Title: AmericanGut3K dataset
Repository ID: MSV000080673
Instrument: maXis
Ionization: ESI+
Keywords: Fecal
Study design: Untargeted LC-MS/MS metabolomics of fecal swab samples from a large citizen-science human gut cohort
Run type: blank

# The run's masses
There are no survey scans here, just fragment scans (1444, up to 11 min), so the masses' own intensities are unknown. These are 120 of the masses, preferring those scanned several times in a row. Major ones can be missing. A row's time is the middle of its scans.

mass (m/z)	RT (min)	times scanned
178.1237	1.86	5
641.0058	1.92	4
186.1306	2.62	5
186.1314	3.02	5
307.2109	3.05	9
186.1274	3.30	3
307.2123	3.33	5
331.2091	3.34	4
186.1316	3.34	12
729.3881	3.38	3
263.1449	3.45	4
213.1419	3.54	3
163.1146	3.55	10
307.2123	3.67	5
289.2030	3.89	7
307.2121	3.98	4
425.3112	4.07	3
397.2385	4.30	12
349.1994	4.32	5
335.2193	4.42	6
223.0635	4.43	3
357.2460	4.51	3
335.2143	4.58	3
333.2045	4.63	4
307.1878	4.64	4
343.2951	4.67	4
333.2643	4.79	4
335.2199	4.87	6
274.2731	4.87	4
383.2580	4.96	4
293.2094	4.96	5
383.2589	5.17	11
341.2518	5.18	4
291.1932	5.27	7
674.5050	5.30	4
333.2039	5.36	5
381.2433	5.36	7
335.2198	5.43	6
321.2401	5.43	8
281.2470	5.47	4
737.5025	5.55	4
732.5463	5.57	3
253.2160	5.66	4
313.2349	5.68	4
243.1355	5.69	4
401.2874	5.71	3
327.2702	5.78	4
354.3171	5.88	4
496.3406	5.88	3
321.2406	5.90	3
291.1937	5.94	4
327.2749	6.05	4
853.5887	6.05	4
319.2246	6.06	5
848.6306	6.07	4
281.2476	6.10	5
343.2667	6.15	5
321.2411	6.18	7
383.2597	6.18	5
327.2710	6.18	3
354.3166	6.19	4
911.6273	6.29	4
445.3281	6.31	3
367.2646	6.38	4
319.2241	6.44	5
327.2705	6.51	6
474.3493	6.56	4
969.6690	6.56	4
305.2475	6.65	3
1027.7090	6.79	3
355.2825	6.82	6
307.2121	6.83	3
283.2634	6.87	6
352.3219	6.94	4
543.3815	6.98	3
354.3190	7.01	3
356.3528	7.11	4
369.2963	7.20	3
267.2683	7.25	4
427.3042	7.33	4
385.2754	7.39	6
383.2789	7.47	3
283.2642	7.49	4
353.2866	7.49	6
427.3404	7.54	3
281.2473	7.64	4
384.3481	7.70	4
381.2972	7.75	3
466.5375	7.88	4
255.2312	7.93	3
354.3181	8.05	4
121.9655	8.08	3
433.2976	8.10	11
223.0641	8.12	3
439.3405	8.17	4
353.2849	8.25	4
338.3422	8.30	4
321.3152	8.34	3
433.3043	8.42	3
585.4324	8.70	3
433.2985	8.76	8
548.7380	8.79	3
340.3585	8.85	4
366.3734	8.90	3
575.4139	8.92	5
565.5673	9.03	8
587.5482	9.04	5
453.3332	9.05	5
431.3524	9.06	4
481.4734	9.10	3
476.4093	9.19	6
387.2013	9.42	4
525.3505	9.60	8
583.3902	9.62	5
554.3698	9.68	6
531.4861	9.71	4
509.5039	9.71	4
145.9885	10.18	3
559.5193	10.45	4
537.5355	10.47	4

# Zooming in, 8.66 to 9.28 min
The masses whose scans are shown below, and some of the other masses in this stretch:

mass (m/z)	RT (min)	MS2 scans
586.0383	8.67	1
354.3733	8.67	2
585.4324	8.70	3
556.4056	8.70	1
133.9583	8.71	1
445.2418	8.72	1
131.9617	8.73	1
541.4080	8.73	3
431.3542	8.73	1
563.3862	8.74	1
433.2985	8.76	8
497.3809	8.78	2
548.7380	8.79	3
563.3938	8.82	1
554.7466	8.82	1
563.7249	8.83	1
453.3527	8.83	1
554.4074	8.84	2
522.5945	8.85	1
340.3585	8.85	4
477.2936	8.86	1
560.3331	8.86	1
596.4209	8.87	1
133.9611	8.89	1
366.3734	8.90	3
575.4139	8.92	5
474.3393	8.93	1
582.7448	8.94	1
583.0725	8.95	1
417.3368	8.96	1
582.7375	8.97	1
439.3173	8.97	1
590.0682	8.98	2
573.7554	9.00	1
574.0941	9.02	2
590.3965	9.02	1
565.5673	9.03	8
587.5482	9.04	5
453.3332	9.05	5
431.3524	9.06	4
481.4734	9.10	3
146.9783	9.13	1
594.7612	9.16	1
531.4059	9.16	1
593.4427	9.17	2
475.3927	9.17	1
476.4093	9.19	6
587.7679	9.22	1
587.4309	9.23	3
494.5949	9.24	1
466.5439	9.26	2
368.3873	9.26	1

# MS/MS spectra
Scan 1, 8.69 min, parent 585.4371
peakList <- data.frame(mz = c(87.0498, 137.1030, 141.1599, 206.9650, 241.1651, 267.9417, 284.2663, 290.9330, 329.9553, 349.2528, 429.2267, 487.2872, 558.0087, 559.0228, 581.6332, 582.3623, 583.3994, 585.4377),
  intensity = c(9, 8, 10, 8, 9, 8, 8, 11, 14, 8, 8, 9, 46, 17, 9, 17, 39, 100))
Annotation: Best ion formula, uncertain: C33H61O8+. This scan alone may not settle the call. Much of the strong signal is not assigned to this ion.

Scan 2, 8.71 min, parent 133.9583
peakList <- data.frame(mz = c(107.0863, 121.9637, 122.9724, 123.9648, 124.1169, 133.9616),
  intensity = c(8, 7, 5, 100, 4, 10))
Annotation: Reads as inorganic or metal-containing ion.

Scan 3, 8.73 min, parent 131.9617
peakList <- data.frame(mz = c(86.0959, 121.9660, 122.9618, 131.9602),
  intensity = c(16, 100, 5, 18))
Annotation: Reads as inorganic or metal-containing ion.

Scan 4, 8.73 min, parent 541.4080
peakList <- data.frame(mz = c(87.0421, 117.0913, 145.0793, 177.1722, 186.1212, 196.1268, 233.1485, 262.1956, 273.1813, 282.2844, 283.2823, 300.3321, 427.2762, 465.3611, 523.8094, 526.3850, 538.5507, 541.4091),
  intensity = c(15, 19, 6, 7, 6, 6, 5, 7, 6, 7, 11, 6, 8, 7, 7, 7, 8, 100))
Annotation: Best ion formula, uncertain: C29H58NaO7+. This ion alone may not settle the call.

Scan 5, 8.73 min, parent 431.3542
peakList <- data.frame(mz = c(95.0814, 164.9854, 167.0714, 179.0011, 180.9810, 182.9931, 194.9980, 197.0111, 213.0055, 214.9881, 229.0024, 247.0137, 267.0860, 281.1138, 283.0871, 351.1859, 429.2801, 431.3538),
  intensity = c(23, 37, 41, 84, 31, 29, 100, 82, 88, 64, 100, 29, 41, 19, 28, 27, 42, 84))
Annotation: Best ion formula, uncertain: C28H47O3+. This scan alone may not settle the call. Much of the strong signal is not assigned to this ion.

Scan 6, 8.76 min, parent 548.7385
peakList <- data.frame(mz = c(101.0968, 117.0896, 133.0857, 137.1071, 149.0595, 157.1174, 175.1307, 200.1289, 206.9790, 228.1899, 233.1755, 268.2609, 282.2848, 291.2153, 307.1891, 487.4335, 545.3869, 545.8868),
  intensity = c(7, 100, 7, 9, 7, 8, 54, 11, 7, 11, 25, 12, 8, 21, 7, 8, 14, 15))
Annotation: Low-mass fragments fit 137.1071 C8H13N2+, 101.0968 C6H13O+. No confident formula. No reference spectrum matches.

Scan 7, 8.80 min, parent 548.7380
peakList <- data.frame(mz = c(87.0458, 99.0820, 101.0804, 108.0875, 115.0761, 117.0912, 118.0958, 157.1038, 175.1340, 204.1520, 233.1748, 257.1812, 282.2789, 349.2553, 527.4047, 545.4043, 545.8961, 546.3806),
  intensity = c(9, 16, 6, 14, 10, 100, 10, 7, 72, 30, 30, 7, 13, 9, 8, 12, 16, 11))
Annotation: Low-mass fragments fit 117.0912 C6H13O2+, 115.0761 C6H11O2+. No confident formula. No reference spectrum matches.

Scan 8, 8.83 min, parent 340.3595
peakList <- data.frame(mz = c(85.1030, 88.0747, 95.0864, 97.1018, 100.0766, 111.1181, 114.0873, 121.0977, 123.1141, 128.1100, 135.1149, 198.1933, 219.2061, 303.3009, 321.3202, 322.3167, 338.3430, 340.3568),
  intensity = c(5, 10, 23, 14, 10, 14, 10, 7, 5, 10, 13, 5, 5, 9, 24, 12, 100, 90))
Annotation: Composition C22H46NO+; not identified further. This scan alone may not settle the call.

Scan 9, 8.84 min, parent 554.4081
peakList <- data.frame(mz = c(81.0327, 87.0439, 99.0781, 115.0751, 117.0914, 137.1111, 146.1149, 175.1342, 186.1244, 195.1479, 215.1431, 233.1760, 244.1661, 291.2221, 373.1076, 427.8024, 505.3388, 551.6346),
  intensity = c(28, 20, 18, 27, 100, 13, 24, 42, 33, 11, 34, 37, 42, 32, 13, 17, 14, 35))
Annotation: Low-mass fragments fit 117.0914 C6H13O2+, 87.0439 C4H7O2+. No confident formula. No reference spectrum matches.

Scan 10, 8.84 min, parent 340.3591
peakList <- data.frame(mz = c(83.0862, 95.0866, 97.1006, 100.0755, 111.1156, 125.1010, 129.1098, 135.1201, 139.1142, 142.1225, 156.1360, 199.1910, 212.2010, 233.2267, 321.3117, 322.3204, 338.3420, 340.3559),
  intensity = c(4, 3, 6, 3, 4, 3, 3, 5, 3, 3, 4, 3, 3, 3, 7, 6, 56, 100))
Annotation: Composition C22H46NO+; not identified further. This scan alone may not settle the call.

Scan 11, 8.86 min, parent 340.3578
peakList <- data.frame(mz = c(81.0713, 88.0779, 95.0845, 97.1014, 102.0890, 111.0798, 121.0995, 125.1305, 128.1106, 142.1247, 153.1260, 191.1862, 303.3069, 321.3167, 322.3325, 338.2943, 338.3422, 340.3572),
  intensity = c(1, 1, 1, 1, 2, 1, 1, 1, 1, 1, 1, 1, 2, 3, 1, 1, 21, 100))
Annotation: Best ion formula, uncertain: C22H46NO+. This scan alone may not settle the call.

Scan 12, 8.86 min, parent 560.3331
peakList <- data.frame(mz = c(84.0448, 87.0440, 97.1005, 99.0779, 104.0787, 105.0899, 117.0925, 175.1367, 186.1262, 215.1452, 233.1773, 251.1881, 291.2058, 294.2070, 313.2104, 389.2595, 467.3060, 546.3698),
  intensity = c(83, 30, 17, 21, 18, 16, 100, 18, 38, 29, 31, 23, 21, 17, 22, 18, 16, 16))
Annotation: Low-mass fragments fit 105.0899 C5H13O2+, 97.1005 C7H13+, 87.0440 C4H7O2+, 84.0448 C4H6NO+. No confident formula. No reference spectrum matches.

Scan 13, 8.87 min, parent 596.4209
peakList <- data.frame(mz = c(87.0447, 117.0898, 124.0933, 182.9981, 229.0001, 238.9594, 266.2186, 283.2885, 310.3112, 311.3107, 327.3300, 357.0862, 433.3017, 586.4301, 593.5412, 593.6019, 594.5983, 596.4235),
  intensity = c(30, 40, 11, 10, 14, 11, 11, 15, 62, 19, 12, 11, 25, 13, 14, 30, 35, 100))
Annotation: Low-mass fragments fit 87.0447 C4H7O2+. No confident formula. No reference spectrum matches.

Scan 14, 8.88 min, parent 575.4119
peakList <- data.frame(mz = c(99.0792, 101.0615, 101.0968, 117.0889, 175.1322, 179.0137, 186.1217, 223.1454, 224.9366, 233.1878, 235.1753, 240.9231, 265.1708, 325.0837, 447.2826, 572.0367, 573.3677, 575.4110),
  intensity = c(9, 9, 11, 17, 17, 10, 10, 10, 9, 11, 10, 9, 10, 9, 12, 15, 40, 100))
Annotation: Low-mass fragments fit 101.0968 C6H13O+. No confident formula. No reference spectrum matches.

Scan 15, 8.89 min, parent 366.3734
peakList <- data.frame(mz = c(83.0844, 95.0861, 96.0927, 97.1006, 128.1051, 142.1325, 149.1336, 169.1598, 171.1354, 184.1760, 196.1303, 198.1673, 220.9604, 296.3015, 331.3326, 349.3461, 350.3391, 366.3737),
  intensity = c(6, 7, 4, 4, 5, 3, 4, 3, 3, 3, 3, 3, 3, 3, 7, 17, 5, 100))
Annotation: A weak lead: FA 24:1 amide, C24H47NO, [M+H]+.

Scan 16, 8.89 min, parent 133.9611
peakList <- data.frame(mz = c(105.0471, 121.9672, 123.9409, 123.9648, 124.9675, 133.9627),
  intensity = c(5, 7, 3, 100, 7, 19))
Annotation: Reads as inorganic or metal-containing ion.

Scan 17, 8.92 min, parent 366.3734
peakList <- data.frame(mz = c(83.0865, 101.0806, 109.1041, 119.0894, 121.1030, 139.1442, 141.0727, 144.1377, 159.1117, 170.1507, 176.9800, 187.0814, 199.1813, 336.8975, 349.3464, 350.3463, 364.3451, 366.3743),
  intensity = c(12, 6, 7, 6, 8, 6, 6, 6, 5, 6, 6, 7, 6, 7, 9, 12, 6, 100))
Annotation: Best ion formula, uncertain: C24H48NO+.

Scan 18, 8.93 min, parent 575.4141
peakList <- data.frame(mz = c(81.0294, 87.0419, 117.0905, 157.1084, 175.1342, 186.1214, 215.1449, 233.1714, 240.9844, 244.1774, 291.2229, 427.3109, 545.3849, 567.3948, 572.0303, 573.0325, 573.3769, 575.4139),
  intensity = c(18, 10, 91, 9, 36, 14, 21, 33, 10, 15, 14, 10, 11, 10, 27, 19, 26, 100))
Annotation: No confident formula. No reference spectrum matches.

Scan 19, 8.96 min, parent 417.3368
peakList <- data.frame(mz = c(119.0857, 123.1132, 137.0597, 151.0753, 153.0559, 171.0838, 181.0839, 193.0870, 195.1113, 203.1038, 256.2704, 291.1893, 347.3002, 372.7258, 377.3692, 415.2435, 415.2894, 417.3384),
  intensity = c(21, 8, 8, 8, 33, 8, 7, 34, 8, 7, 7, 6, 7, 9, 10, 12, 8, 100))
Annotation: Best ion formula, uncertain: C27H45O3+. This scan alone may not settle the call.

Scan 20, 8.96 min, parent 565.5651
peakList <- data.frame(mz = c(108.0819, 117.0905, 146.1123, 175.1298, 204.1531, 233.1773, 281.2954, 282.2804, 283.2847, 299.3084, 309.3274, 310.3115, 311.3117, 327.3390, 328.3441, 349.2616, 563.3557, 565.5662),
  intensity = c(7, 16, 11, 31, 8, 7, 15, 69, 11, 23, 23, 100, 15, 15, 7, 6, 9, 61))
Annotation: Best ion formula, uncertain: C36H73N2O2+.
Ranked candidates for C36H72N2O2 [M+H]+: N-[2-(hexadecanoylamino)ethyl]octadecanamide, CCCCCCCCCCCCCCCCCC(=O)NCCNC(=O)CCCCCCCCCCCCCCC 29%; N-[4-(hexadecanoylamino)butyl]hexadecanamide, CCCCCCCCCCCCCCCC(=O)NCCCCNC(=O)CCCCCCCCCCCCCCC 9%; none of these 62%
Annotated peaks: 565.5662 C36H73N2O2+ precursor; 310.3115 C20H40NO+; 309.3274 C20H41N2+; 282.2804 C18H36NO+; 281.2954 C18H37N2+; 117.0905 C6H13O2+

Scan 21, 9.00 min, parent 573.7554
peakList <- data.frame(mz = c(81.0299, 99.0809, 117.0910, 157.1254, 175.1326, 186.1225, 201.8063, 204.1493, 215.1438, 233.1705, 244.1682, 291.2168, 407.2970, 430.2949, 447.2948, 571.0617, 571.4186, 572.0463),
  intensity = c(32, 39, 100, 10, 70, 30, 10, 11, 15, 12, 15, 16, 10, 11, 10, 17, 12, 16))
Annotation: Low-mass fragments fit 117.0910 C6H13O2+, 99.0809 C6H11O+. No confident formula. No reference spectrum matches.

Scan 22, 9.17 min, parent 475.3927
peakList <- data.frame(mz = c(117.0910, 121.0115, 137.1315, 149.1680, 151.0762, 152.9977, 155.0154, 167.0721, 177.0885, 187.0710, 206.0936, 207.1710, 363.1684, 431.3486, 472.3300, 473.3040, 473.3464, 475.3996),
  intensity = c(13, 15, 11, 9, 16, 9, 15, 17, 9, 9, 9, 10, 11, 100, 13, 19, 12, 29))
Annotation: Low-mass fragments fit 137.1315 C10H17+, 117.0910 C6H13O2+. No confident formula. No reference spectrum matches.

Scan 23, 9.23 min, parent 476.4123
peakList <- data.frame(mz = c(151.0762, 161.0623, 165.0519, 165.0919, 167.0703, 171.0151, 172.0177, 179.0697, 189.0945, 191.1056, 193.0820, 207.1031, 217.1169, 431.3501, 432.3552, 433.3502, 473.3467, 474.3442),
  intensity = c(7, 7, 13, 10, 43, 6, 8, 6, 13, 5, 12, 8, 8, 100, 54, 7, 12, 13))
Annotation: Best ion formula, uncertain: C30H54NO3+. This scan alone may not settle the call.
Annotated peaks: 431.3501 C28H47O3+; 191.1056 C12H15O2+; 179.0697 C10H11O3+; 167.0703 C9H11O3+

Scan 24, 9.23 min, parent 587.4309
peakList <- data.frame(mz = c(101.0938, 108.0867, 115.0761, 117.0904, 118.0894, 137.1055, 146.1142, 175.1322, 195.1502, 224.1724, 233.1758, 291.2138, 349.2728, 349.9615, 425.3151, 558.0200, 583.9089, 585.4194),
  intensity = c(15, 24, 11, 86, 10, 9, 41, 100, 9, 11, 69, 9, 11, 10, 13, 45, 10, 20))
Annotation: Best ion formula, uncertain: C36H59O6+. This scan alone may not settle the call.
Annotated peaks: 349.2728 C22H37O3+; 233.1758 C12H25O4+; 175.1322 C9H19O3+; 117.0904 C6H13O2+; 115.0761 C6H11O2+

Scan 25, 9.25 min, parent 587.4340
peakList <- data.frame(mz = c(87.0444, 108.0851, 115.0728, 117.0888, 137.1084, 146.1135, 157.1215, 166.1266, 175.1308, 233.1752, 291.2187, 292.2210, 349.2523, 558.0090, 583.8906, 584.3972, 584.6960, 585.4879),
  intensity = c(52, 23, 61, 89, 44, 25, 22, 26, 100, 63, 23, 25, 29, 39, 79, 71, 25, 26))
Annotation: Best ion formula, uncertain: C36H59O6+. This scan alone may not settle the call.

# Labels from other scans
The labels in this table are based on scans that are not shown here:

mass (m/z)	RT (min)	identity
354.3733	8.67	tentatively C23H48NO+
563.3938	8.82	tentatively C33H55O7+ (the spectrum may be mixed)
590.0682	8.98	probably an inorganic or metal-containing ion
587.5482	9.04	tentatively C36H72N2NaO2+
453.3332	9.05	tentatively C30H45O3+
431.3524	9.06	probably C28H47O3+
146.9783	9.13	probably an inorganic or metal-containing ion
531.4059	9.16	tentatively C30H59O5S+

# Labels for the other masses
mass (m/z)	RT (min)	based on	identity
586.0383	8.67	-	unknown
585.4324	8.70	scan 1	tentatively C33H61O8+ (the spectrum may be mixed)
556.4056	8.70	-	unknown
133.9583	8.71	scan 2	probably an inorganic or metal-containing ion
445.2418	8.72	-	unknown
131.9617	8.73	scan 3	probably an inorganic or metal-containing ion
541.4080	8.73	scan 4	tentatively C29H58NaO7+
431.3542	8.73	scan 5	tentatively C28H47O3+ (the spectrum may be mixed)
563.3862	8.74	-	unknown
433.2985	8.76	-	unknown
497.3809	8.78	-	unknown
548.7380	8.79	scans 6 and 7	unknown
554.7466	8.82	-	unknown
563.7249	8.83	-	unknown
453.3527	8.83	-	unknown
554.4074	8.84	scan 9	unknown
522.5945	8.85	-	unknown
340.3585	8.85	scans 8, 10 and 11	probably C22H46NO+
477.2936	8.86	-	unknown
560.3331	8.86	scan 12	unknown
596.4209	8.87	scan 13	unknown
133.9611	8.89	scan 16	probably an inorganic or metal-containing ion
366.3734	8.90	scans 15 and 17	tentatively FA 24:1 amide, C24H47NO [M+H]+, usually a lab contaminant
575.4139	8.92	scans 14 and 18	unknown
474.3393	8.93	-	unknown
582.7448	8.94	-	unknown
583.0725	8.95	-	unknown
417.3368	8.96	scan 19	tentatively C27H45O3+
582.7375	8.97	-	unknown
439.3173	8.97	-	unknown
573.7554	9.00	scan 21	unknown
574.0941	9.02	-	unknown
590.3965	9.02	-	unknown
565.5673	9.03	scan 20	tentatively C36H73N2O2+
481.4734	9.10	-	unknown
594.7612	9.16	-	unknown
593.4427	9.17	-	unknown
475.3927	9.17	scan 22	unknown
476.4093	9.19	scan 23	tentatively C30H54NO3+
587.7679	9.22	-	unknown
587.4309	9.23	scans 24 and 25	tentatively C36H59O6+
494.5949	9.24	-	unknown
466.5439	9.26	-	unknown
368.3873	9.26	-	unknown